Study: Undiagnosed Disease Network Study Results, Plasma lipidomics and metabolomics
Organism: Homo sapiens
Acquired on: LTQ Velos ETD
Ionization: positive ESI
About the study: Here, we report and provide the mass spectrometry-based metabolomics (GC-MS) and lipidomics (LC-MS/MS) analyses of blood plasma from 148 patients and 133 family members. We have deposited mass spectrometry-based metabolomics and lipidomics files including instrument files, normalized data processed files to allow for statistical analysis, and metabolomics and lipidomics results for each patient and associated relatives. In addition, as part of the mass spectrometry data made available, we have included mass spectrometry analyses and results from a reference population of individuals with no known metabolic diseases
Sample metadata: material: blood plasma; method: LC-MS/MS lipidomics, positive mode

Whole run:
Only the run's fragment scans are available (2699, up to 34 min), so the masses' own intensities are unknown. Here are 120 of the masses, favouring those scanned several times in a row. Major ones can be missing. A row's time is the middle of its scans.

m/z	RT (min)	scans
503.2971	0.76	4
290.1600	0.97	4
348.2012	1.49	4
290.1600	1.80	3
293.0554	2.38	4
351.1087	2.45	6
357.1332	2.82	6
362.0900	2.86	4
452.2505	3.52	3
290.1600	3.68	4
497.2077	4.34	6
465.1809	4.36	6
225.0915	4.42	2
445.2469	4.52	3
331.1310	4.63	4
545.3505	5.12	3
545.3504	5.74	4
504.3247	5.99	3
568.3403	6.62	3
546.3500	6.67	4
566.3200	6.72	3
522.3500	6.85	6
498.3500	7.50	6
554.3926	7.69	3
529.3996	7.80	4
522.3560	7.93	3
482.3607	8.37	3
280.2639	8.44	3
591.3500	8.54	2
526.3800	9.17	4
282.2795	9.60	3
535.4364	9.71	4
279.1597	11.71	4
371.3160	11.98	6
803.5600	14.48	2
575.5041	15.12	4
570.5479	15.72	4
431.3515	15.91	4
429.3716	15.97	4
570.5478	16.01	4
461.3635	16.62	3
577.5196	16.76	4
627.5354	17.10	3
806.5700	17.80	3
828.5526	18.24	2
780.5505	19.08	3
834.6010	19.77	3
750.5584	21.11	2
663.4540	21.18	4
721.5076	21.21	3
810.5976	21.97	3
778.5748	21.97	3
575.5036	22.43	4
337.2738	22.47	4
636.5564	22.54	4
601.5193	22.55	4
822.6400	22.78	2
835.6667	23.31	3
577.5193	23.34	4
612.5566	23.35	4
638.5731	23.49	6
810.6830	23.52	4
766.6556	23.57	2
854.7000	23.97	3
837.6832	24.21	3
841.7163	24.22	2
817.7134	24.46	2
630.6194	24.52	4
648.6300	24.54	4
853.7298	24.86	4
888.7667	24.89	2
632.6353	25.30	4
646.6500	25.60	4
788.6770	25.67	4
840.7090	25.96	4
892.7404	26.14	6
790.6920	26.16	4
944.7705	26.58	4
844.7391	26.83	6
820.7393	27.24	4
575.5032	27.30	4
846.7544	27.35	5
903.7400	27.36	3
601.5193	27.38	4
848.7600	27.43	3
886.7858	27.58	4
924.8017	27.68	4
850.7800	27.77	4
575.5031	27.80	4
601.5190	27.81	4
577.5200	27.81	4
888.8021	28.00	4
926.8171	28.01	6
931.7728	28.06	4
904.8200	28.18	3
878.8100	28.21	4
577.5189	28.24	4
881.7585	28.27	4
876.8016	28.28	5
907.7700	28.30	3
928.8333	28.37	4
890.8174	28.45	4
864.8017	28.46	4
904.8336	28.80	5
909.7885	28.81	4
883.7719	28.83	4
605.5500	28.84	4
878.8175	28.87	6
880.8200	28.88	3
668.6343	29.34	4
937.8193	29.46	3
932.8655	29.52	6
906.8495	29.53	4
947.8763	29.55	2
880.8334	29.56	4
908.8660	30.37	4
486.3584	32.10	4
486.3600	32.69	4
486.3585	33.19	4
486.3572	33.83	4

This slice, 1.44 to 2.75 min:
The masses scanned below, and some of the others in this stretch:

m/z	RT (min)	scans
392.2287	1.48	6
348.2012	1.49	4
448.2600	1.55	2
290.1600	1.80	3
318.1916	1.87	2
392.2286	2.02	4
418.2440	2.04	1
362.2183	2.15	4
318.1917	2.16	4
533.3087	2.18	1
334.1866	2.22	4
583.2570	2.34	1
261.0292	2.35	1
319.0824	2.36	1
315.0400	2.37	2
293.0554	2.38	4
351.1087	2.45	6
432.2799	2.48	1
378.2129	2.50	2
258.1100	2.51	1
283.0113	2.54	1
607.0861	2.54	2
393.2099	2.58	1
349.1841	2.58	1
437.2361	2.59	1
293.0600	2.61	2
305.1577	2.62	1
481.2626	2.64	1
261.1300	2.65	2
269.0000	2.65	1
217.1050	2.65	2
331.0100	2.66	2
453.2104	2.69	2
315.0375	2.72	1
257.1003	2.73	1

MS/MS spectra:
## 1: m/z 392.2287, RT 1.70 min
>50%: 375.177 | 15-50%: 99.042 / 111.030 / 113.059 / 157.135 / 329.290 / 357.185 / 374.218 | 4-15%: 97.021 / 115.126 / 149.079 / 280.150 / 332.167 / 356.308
Best ion formula, uncertain: C19H30N5O4+. This scan alone may not settle the call. Much of the strong signal is not assigned to this ion.

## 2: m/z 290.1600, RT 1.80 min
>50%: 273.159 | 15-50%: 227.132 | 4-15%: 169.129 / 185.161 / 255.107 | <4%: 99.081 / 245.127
The ion is C13H24NO6+. This scan alone may not settle the call. Confidence 0.97.

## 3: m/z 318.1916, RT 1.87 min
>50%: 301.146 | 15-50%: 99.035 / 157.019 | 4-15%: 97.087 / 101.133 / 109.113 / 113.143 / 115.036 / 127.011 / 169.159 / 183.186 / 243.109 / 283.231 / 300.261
The ion is C15H28NO6+. This scan alone may not settle the call. Much of the strong signal is not assigned to this ion.

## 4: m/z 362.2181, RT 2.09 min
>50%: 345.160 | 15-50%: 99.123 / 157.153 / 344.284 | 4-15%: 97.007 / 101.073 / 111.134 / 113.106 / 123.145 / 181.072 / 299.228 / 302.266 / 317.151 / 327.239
The ion is C17H32NO7+. This scan alone may not settle the call. Much of the strong signal is not assigned to this ion.

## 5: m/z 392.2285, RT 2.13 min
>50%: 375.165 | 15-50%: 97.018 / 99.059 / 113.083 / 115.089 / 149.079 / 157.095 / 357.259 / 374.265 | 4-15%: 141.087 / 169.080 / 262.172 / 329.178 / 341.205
Best ion formula, uncertain: C18H34NO8+. This scan alone may not settle the call. Much of the strong signal is not assigned to this ion.

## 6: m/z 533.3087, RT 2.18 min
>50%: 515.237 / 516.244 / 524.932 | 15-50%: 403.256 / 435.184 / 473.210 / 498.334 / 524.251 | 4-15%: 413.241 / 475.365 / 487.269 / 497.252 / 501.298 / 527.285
Best ion formula, uncertain: C30H45O8+. This scan alone may not settle the call. Much of the strong signal is not assigned to this ion.

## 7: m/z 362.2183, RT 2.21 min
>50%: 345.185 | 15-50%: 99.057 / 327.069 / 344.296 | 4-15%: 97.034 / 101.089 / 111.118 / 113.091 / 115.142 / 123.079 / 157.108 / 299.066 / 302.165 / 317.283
The ion is C17H32NO7+. This scan alone may not settle the call. Much of the strong signal is not assigned to this ion.

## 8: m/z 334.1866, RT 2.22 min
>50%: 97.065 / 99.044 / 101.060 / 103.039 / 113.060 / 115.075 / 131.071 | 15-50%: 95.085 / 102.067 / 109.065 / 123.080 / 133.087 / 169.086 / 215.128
Ion C15H28NO7+, likely [M+NH4]+ of C15H24O7; structure open. This scan alone may not settle the call. Confidence 0.75.
Peak formulas, by exact mass:
- 95.085 C7H11+
- 97.065 C6H9O+
- 99.044 C5H7O2+
- 101.060 C5H9O2+
- 103.039 C4H7O3+
- 109.065 C7H9O+
- 113.060 C6H9O2+
- 115.075 C6H11O2+
- 123.080 C8H11O+
- 131.071 C6H11O3+
- 133.087 C6H13O3+
- 169.086 C9H13O3+
- 215.128 C11H19O4+

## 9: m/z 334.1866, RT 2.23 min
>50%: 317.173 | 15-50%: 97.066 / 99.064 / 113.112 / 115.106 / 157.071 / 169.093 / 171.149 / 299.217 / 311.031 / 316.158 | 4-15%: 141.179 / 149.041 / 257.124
The ion is C15H28NO7+. This scan alone may not settle the call. Much of the strong signal is not assigned to this ion.

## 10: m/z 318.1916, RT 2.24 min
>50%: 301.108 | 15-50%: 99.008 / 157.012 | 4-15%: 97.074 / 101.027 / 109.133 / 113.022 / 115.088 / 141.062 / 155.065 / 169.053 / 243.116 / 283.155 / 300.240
The ion is C15H28NO6+. This scan alone may not settle the call. Much of the strong signal is not assigned to this ion.

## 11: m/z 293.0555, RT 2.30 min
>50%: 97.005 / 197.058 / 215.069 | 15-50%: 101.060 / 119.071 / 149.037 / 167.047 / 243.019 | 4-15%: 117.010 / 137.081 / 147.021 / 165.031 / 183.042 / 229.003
Likely inorganic or metal-containing ion. This scan alone may not settle the call. Confidence 0.78.

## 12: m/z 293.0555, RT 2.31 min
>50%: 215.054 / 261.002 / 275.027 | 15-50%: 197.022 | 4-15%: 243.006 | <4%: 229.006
Likely inorganic or metal-containing ion. This scan alone may not settle the call. Confidence 0.78.

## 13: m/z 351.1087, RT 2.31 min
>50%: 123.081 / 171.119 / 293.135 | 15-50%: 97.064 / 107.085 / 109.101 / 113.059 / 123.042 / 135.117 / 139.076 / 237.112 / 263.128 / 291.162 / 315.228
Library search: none. Formula: undetermined. Low-mass fragments fit 135.117 C10H15+, 123.081 C8H11O+, 109.101 C8H13+.

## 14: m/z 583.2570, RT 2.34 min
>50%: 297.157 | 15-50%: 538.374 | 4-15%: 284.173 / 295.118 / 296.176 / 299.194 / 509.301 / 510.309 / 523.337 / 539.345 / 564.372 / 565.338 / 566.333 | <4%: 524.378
Best ion formula, uncertain: C33H35N4O6+. This scan alone may not settle the call. Confidence 0.84.
Peak formulas, by exact mass:
- 296.176 C18H22N3O+
- 297.157 C13H21N4O4+

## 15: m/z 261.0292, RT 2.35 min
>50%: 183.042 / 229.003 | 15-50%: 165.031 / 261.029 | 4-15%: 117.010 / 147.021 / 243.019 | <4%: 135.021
Likely metal adduct ion. Confidence 0.72.

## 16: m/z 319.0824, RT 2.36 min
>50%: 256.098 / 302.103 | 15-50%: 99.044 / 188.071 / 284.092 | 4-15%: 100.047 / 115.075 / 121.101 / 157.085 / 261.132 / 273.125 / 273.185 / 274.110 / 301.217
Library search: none. Formula: undetermined. Low-mass fragments fit 121.101 C9H13+, 115.075 C6H11O2+.

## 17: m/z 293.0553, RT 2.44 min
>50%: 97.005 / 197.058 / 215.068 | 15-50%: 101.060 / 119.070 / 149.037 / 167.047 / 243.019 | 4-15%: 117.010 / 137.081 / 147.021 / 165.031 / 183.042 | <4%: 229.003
Likely inorganic or metal-containing ion. This scan alone may not settle the call. Confidence 0.78.

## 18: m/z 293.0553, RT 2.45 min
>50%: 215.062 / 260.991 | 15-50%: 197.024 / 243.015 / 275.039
Likely inorganic or metal-containing ion. This scan alone may not settle the call. Confidence 0.78.

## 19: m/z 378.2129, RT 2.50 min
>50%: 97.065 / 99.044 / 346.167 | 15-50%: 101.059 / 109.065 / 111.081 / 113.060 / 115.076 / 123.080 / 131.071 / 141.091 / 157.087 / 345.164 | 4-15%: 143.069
Best ion formula, uncertain: C17H32NO8+. This ion alone may not settle the call. Confidence 0.58.
Peak formulas, by exact mass:
- 97.065 C6H9O+
- 99.044 C5H7O2+
- 101.059 C5H9O2+
- 109.065 C7H9O+
- 111.081 C7H11O+
- 113.060 C6H9O2+
- 115.076 C6H11O2+
- 123.080 C8H11O+
- 131.071 C6H11O3+
- 141.091 C8H13O2+
- 157.087 C8H13O3+

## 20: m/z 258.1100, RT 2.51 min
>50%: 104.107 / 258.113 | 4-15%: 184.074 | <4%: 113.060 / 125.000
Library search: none. Ranked ion formulas (unconfirmed): C8H21NO6P+ 0.61; C10H21KNO4+ 0.10. Under C8H21NO6P+: peaks explained: 184.074 C5H15NO4P+, 104.107 C5H14NO+.

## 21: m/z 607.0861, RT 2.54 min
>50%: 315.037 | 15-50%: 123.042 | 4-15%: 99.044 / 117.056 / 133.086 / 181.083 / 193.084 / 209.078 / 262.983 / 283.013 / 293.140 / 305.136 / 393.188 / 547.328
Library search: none. Formula: undetermined. Low-mass fragments fit 117.056 C5H9O3+, 99.044 C5H7O2+.

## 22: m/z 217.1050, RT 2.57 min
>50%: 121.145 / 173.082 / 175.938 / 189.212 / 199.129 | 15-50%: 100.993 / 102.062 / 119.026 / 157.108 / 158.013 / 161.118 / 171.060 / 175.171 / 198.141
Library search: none. Formula: undetermined. Low-mass fragments fit 161.118 C8H17O3+.

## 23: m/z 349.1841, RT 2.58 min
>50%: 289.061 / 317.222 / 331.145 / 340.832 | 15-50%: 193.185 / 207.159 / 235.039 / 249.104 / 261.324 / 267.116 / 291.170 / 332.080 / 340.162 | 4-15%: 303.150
Best ion formula, uncertain: C14H30NaO8+. This ion alone may not settle the call. Much of the strong signal is not assigned to this ion.

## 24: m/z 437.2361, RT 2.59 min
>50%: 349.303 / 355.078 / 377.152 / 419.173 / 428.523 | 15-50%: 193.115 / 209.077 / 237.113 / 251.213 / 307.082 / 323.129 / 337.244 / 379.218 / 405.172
The ion is C18H38NaO10+. This ion alone may not settle the call.

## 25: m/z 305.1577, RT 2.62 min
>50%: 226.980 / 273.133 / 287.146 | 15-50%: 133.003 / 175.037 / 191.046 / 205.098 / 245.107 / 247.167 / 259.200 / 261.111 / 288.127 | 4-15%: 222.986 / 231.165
Best ion formula, uncertain: C12H26NaO7+. This ion alone may not settle the call. Much of the strong signal is not assigned to this ion.

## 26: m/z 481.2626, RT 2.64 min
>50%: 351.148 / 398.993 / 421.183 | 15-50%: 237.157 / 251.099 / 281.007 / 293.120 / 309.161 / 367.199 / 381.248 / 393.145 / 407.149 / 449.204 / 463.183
Best ion formula, uncertain: C20H42NaO11+. This ion alone may not settle the call.

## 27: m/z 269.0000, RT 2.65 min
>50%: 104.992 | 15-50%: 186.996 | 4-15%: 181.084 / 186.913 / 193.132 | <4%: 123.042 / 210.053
Likely salt cluster ion: C6H9O6Na4+. This scan alone may not settle the call. Confidence 0.90.

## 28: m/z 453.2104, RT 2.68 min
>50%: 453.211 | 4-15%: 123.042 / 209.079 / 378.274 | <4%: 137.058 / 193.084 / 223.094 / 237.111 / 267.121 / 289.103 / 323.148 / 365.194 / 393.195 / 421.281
Best ion formula, uncertain: C21H34NaO9+. Confidence 0.70.
Peak formulas, by exact mass:
- 123.042 C5H8NaO2+
- 137.058 C6H10NaO2+
- 193.084 C9H14NaO3+
- 209.079 C9H14NaO4+
- 223.094 C10H16NaO4+
- 237.111 C11H18NaO4+
- 267.121 C12H20NaO5+
- 365.194 C18H30NaO6+
- 453.211 precursor

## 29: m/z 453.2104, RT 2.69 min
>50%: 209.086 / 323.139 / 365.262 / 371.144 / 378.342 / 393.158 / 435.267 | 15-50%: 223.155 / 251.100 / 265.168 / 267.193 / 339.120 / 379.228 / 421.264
Best ion formula, uncertain: C21H34NaO9+. This scan alone may not settle the call. Much of the strong signal is not assigned to this ion.

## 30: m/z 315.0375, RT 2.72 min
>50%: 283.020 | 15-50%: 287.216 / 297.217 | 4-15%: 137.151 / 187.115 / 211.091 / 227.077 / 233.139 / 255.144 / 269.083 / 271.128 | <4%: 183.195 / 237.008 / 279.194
Likely inorganic or metal-containing ion. This scan alone may not settle the call. Confidence 0.78.

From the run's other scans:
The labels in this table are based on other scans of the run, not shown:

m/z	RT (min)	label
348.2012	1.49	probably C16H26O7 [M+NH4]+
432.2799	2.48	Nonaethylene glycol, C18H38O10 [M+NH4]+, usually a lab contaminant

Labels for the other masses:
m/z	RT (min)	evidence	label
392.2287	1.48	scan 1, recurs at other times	tentatively C19H30N5O4+ (the spectrum may be mixed) (perhaps background, or a peak's tail)
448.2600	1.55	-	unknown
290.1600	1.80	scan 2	probably C13H24NO6+
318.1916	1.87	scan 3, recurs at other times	probably C15H28NO6+ (the spectrum may be mixed) (perhaps background, or a peak's tail)
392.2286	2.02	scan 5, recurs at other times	tentatively C18H34NO8+ (the spectrum may be mixed) (perhaps background, or a peak's tail)
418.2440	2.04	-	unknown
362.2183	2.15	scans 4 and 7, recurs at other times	probably C17H32NO7+ (the spectrum may be mixed) (perhaps background, or a peak's tail)
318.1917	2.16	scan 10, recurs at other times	probably C15H28NO6+ (the spectrum may be mixed) (perhaps background, or a peak's tail)
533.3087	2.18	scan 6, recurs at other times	tentatively C30H45O8+ (the spectrum may be mixed) (perhaps background, or a peak's tail)
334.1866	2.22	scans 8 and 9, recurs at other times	probably C15H24O7 [M+NH4]+ (perhaps background, or a peak's tail)
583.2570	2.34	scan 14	tentatively C33H35N4O6+
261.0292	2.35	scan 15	probably a metal adduct ion
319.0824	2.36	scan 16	unknown
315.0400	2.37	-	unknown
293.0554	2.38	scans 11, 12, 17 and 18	probably an inorganic or metal-containing ion
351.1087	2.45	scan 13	unknown
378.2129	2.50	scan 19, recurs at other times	tentatively C17H32NO8+ (perhaps background, or a peak's tail)
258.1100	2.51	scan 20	unknown
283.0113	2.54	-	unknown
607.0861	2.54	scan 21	unknown
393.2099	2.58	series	likely a PEG-type polymer or detergent, in a series with steps of C2H4O
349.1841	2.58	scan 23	tentatively C14H30NaO8+ (the spectrum may be mixed), in a PEG-type series, so probably a contaminant
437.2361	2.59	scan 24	probably C18H38NaO10+, in a PEG-type series, so probably a contaminant
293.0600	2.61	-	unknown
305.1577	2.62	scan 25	tentatively C12H26NaO7+ (the spectrum may be mixed), in a PEG-type series, so probably a contaminant
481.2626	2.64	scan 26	tentatively C20H42NaO11+, in a PEG-type series, so probably a contaminant
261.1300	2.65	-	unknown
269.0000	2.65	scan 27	probably a salt cluster ion
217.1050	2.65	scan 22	unknown
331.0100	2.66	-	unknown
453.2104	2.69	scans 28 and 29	tentatively C21H34NaO9+
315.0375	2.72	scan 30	probably an inorganic or metal-containing ion
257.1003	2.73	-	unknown